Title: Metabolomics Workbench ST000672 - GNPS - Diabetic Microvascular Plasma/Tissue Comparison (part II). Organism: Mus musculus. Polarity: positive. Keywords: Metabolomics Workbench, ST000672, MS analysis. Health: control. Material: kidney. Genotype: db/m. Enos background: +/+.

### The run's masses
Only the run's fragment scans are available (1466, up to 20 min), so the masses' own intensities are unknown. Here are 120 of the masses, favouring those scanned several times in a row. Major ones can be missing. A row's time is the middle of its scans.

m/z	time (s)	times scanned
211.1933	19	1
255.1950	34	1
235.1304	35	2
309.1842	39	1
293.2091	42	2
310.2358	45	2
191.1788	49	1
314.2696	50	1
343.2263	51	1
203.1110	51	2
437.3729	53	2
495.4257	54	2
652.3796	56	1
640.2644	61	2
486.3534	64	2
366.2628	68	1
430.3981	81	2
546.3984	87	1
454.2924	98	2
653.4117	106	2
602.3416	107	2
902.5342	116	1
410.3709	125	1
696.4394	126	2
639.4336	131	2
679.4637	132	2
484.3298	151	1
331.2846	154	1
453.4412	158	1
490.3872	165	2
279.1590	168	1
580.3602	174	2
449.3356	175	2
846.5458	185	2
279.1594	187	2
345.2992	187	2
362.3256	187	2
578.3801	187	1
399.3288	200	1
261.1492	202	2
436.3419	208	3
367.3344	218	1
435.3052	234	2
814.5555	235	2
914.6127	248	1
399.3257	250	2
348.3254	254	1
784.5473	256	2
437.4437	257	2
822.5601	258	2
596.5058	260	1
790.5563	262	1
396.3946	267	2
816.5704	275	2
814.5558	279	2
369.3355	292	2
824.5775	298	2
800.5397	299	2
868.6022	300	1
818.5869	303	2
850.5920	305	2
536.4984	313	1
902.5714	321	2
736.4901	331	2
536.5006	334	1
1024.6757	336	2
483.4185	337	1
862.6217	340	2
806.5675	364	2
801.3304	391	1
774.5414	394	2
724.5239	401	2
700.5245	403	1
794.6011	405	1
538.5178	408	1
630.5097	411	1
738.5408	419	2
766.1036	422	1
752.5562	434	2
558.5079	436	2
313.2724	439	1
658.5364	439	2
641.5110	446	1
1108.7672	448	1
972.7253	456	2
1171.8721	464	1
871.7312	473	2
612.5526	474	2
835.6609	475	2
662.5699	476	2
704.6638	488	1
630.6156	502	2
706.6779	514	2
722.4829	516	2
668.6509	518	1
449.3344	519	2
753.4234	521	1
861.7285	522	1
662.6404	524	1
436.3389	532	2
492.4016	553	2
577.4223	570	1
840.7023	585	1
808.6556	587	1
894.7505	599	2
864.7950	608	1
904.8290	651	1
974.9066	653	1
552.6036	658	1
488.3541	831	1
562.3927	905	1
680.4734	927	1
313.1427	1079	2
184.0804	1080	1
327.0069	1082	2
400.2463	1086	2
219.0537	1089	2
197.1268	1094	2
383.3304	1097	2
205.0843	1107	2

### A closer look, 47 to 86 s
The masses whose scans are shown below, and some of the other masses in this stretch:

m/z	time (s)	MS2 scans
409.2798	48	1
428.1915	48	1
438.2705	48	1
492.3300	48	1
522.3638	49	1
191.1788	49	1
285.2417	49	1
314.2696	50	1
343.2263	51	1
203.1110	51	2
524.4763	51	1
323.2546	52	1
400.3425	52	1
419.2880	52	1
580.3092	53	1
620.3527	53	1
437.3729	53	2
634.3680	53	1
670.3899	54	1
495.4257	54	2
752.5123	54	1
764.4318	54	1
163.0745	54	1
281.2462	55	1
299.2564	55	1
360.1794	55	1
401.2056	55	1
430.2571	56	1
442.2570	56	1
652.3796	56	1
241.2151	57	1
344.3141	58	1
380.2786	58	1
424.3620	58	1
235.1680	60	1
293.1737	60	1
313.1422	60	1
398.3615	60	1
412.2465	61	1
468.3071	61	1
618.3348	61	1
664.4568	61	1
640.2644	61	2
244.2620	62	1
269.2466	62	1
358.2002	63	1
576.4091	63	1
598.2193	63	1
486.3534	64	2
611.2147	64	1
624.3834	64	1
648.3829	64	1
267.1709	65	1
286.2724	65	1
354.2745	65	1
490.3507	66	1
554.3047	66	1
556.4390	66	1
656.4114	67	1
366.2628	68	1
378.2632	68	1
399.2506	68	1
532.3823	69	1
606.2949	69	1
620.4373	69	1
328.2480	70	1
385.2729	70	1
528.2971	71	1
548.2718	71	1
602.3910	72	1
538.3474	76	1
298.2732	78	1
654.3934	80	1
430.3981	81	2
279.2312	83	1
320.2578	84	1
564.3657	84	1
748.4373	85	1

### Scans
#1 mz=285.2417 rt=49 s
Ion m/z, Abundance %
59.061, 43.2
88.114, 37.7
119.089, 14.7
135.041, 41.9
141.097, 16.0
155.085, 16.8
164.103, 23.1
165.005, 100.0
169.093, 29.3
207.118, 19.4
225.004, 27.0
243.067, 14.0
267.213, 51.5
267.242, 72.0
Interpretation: Ion formula probably C17H33O3+. A better scan would help confirm this.

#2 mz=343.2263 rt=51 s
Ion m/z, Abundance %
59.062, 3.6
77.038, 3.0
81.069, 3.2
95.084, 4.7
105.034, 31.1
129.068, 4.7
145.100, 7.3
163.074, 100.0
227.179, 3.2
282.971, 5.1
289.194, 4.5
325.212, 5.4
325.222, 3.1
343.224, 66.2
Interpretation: Candidate ion formulas, none certain: C22H31O3+, score 0.70. Assuming C22H31O3+: assigned ions: 289.194 C22H25+, 163.074 C10H11O2+, 105.034 C7H5O+. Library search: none.

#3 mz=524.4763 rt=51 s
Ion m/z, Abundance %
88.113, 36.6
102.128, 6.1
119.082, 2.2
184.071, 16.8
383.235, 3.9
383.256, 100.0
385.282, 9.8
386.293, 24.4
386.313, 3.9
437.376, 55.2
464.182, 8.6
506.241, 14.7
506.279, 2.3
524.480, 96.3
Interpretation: Small ions: 102.128 C6H16N+, 88.113 C5H14N+. Formula: undetermined. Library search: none.

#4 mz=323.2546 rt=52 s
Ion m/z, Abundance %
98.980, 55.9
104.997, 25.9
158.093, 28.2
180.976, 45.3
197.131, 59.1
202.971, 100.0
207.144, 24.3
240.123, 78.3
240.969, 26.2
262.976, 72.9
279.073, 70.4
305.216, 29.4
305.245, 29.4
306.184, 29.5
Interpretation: Neutral losses: H2O to 305.245. Formula: undetermined. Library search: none.

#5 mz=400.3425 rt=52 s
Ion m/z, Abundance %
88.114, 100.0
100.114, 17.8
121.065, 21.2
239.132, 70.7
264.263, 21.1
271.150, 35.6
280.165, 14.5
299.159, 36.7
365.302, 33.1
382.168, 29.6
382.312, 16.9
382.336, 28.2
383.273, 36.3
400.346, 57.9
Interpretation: Neutral losses: H2O to 382.336. Formula: undetermined. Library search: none.

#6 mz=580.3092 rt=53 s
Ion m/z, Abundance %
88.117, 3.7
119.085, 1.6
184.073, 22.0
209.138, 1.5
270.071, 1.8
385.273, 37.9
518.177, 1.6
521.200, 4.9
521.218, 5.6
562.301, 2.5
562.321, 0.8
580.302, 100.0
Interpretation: Candidate ion formulas, none certain: C30H46NO10+, score 0.71. If right, neutral C30H45NO10, [M+H]+. Assuming C30H46NO10+: peaks explained: 562.301 C30H44NO9+, 385.273 C25H37O3+, 209.138 C9H21O5+, 119.085 C9H11+. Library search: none.

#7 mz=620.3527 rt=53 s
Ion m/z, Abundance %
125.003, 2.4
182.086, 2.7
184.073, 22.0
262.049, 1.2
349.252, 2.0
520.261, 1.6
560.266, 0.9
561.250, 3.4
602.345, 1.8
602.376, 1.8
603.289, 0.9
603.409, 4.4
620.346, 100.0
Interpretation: Candidate ion formulas, none certain: C30H55NO10P+, score 0.36. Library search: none.

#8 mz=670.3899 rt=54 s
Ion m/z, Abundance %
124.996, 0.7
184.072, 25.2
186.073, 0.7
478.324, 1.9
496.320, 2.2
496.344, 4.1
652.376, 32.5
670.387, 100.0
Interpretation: Candidate ion formulas, none certain: C33H56N3O11+, score 0.16. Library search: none.

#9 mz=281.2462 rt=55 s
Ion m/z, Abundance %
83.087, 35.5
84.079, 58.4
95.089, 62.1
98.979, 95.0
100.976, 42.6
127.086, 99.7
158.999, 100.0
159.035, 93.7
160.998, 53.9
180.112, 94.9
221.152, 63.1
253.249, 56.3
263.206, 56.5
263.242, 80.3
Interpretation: Formula: undetermined. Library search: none.

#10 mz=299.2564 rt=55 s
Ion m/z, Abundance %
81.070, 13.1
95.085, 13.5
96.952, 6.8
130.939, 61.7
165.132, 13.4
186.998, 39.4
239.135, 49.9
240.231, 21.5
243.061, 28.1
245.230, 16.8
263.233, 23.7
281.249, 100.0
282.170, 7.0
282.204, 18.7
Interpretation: Composition C18H35O3+; not identified further. A better scan would help confirm this.

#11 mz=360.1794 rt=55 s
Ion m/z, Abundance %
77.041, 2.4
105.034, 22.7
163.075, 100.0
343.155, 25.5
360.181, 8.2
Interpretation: Tentatively Di(propylene glycol) dibenzoate, CC(COCC(C)OC(=O)c1ccccc1)OC(=O)c1ccccc1 or a related isomer (C20H22O5, [M+NH4]+).
Possible structures for C20H22O5 [M+NH4]+ (probability): Di(propylene glycol) dibenzoate, CC(COCC(C)OC(=O)c1ccccc1)OC(=O)c1ccccc1: 40%; 3-(3-benzoyloxypropoxy)propyl benzoate, O=C(OCCCOCCCOC(=O)c1ccccc1)c1ccccc1: 8%; 2-(2-benzoyloxypropoxy)propyl benzoate, CC(COC(=O)c1ccccc1)OCC(C)OC(=O)c1ccccc1: 4%; 2-(1-benzoyloxypropan-2-yloxy)propyl benzoate, CC(COC(=O)c1ccccc1)OC(C)COC(=O)c1ccccc1: 3%; something else: 45%
Peaks: 105.034 C7H5O+; 163.075 C10H11O2+; 343.155 C20H23O5+; 360.181 C20H26NO5+ (precursor)

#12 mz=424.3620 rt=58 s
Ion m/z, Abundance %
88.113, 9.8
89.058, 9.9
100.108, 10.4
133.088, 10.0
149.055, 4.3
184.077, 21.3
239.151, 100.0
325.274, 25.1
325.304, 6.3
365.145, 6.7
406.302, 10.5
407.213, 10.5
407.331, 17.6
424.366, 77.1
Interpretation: Ion formula probably C22H50NO6+. A better scan would help confirm this.

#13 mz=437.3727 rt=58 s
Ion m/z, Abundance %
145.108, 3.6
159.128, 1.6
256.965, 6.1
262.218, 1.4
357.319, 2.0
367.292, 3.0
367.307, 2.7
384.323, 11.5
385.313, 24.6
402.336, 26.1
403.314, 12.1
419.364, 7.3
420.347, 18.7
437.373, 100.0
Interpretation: Neutral losses: NH3 to 420.347, H2O to 419.364, H2O + NH3 to 402.336. Candidate ion formulas, none certain: C26H49N2O3+, score 0.93. If right, neutral C26H48N2O3, [M+H]+. Assuming C26H49N2O3+: peaks explained: 420.347 C26H46NO3+, 419.364 C26H47N2O2+, 402.336 C26H44NO2+, 262.218 C17H28NO+. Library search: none.

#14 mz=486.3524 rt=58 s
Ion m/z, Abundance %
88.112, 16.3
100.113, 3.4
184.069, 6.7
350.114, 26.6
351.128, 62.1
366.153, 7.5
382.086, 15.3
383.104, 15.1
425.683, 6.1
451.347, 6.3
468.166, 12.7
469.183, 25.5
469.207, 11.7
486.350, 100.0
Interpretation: Small ions: 100.113 C6H14N+, 88.112 C5H14N+. Formula: undetermined. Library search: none.

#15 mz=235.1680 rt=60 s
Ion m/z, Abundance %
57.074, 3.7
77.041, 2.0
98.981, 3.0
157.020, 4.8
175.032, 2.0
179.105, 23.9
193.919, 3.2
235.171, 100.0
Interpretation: C15H23O2+; most likely C15H22O2 as [M+H]+. No structure assigned.
Possible structures for C15H22O2 [M+H]+ (probability): CCc1ccc(C(=O)OC(CC)C(C)C)cc1: 15%; something else: 85%
Peaks: 179.105 C11H15O2+; 235.171 C15H23O2+ (precursor)

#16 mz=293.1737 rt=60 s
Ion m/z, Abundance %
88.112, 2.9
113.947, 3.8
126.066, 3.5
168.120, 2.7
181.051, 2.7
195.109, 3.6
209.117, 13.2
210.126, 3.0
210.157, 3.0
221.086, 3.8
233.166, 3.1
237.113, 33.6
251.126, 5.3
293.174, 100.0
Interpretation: C17H25O4+; most likely C17H24O4 as [M+H]+. No structure assigned.
Peaks: 209.117 C12H17O3+; 237.113 C13H17O4+; 293.174 C17H25O4+ (precursor)

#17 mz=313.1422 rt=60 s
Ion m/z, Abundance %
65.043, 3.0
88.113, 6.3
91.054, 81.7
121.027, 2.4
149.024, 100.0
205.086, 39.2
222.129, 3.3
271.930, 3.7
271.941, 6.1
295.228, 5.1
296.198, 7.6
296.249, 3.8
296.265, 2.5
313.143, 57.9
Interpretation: [M+H]+ of C19H20O4; probably Benzyl butyl phthalate, CCCCOC(=O)c1ccccc1C(=O)OCc1ccccc1 or a near isomer. Class: Benzene and substituted derivatives.
Possible structures for C19H20O4 [M+H]+ (probability): Benzyl butyl phthalate, CCCCOC(=O)c1ccccc1C(=O)OCc1ccccc1: 44%; something else: 56%
Peaks: 91.054 C7H7+; 149.024 C8H5O3+; 205.086 C12H13O3+; 313.143 C19H21O4+ (precursor)

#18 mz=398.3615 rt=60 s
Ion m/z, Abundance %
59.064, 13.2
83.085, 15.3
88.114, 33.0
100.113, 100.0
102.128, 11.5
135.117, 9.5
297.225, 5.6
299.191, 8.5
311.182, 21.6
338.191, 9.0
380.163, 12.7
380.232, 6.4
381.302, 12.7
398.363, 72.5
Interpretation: Composition C24H48NO3+; not identified further. A better scan would help confirm this.
Peaks: 83.085 C6H11+; 100.113 C6H14N+; 102.128 C6H16N+; 135.117 C10H15+; 398.363 C24H48NO3+ (precursor)

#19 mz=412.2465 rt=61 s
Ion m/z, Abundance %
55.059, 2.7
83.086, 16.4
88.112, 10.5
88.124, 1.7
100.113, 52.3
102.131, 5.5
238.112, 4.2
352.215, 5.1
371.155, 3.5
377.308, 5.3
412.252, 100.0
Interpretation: Small ions: 100.113 C6H14N+, 88.112 C5H14N+, 83.086 C6H11+. Formula: undetermined. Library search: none.

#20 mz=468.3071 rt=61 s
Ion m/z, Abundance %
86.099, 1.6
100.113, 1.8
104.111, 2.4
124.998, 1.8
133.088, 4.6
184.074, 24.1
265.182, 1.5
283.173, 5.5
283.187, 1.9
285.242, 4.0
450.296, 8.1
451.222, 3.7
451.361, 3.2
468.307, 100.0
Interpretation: [M+H]+ of C22H46NO7P. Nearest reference: LPC 14:0; the fit is partial. Class: lysophosphatidylcholine.
Peaks: 285.242 C17H33O3+; 450.296 C22H45NO6P+; 468.307 C22H47NO7P+ (precursor)

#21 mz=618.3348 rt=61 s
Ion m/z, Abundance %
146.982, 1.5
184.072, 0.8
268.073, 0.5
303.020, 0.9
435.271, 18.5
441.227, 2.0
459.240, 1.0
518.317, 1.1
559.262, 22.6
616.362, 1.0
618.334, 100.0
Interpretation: A weak lead: PC 20:1;O2, C28H54NO10P, [M+Na]+.
Peaks: 146.982 C2H5NaO4P+; 441.227 C19H38O9P+; 559.262 C25H45NaO10P+; 618.334 C28H54NNaO10P+ (precursor)

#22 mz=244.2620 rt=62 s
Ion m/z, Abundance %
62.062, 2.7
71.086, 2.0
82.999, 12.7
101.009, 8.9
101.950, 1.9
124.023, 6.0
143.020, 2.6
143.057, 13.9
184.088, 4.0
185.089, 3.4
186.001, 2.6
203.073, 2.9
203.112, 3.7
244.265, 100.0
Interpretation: Ion formula probably C15H34NO+.

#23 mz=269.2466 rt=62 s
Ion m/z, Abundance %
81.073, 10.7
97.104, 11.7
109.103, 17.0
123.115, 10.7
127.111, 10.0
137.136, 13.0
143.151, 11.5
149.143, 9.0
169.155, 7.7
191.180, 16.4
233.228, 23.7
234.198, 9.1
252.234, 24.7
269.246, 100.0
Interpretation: Ion formula probably C17H33O2+.

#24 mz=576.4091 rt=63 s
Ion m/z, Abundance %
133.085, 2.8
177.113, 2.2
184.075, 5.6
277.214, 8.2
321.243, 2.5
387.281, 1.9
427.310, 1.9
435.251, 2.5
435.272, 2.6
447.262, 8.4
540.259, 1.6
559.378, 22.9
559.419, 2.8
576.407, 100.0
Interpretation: Composition C30H58NO9+; not identified further. A better scan would help confirm this.

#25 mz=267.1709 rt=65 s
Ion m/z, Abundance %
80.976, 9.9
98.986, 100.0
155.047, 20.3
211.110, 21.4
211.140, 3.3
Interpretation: Composition C12H28O4P+; not identified further. A better scan would help confirm this.

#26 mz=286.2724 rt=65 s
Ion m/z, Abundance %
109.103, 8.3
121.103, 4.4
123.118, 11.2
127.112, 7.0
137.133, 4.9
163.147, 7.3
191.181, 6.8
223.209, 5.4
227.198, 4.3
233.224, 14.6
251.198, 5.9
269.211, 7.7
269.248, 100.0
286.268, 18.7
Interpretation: Ion formula probably C17H36NO2+. This ion alone may not settle the call.
Peaks: 121.103 C9H13+; 123.118 C9H15+; 127.112 C8H15O+; 137.133 C10H17+; 269.248 C17H33O2+

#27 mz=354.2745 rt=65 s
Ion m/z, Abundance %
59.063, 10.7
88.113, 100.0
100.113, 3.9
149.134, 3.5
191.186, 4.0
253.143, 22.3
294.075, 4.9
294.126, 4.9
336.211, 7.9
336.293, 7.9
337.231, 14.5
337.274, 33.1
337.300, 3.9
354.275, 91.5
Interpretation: Small ions: 88.113 C5H14N+. Candidate ion formulas, none certain: C19H36N3O3+, score 0.09. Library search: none.

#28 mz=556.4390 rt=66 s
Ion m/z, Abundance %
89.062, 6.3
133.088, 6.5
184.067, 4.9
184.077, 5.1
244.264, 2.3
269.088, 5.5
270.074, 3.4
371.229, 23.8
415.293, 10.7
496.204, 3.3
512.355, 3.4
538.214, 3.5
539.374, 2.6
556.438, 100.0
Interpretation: Ion formula probably C28H62NO9+.

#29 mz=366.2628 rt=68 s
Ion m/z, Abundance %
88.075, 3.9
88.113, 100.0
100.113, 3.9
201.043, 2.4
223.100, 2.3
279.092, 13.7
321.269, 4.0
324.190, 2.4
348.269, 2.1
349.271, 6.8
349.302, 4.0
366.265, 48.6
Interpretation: Small ions: 88.113 C5H14N+. Candidate ion formulas, none certain: C21H36NO4+, score 0.44. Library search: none.

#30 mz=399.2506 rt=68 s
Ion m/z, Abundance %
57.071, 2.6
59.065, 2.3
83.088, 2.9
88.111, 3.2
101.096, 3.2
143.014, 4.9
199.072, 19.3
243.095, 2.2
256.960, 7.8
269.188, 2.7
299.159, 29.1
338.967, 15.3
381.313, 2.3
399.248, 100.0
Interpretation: Composition C18H40O7P+; not identified further. A better scan would help confirm this.

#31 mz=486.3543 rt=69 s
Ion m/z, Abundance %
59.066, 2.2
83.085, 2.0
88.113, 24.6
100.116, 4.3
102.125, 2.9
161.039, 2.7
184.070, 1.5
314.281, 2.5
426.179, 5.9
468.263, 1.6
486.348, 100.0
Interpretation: Small ions: 88.113 C5H14N+, 83.085 C6H11+. Candidate ion formulas, none certain: C30H48NO4+, score 0.16. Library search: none.

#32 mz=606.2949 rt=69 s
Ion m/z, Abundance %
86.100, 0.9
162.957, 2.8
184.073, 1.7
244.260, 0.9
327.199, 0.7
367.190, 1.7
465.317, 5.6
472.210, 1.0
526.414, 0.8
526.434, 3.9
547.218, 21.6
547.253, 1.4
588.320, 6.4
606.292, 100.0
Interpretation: Ion formula probably C30H50KNO7P+. This ion alone may not settle the call.

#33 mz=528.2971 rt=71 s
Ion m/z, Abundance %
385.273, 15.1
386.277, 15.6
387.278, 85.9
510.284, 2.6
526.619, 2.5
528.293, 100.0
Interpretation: Ion formula probably C27H45NO7P+. The selected precursor is its M+2 isotope peak.

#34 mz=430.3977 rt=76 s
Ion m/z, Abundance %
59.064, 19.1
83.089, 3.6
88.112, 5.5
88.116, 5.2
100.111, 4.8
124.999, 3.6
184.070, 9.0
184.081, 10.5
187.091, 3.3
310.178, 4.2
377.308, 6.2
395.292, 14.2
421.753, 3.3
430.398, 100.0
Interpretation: Small ions: 88.112 C5H14N+. Formula: undetermined. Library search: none.

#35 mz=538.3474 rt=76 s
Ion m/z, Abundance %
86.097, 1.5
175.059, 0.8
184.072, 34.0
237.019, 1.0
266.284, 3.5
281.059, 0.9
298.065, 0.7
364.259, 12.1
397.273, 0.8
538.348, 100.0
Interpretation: C26H53NO8P+; most likely C26H52NO8P as [M+H]+. No structure assigned. Class: Glycerophospholipids.
Peaks: 86.097 C5H12N+; 266.284 C18H36N+; 364.259 C18H39NO4P+; 538.348 C26H53NO8P+ (precursor)

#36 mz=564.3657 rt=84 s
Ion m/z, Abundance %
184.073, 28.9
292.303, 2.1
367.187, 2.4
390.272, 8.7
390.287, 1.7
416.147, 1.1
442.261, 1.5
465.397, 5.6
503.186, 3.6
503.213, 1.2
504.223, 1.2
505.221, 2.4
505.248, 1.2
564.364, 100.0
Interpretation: A weak lead: PC 20:1, C28H54NO8P, [M+H]+.
Peaks: 367.187 C16H32O7P+; 564.364 C28H55NO8P+ (precursor)

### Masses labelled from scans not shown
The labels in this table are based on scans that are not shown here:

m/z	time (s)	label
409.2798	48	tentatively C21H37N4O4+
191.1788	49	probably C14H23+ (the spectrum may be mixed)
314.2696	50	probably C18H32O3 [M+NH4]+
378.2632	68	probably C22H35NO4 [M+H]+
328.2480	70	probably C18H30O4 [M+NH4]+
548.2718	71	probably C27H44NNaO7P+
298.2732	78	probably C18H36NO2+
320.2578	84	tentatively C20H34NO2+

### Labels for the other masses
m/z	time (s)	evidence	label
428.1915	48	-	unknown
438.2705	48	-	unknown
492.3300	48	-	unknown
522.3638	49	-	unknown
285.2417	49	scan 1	tentatively C17H33O3+
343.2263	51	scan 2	unknown
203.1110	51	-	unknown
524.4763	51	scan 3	unknown
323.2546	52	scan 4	unknown
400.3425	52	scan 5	unknown
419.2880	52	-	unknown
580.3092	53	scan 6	unknown
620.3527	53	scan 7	unknown
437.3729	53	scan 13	unknown
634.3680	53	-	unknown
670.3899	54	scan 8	unknown
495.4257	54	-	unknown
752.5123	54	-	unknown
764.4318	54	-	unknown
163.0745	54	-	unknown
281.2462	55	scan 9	unknown
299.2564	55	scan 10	probably C18H35O3+
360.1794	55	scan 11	tentatively Di(propylene glycol) dibenzoate or an isomer, C20H22O5 [M+NH4]+, usually a lab contaminant
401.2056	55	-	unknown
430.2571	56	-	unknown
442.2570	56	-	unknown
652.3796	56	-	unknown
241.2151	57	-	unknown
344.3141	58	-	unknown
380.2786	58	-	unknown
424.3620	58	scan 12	tentatively C22H50NO6+
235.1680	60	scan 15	probably C15H22O2 [M+H]+
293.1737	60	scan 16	probably C17H24O4 [M+H]+
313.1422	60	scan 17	likely Benzyl butyl phthalate or an isomer, C19H20O4 [M+H]+, usually a lab contaminant
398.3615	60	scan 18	probably C24H48NO3+
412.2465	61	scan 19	unknown
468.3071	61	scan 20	tentatively LPC 14:0 or an isomer, C22H46NO7P [M+H]+
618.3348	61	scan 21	tentatively PC 20:1;O2, C28H54NO10P [M+Na]+
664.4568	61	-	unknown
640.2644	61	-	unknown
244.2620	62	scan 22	tentatively C15H34NO+
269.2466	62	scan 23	tentatively C17H33O2+
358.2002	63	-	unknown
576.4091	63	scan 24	probably C30H58NO9+
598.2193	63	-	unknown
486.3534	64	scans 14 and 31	unknown
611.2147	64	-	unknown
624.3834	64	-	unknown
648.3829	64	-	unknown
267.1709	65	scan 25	probably C12H28O4P+
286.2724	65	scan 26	tentatively C17H36NO2+
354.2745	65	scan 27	unknown
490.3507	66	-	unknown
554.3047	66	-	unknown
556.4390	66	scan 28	tentatively C28H62NO9+
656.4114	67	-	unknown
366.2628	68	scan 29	unknown
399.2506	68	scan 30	probably C18H40O7P+
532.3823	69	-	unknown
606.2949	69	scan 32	tentatively C30H50KNO7P+
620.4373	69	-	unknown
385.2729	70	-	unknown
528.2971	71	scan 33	perhaps an isotope peak of C27H45NO7P+
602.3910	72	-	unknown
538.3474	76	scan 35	probably C26H52NO8P [M+H]+
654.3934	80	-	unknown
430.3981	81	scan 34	unknown
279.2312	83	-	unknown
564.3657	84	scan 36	tentatively PC 20:1, C28H54NO8P [M+H]+
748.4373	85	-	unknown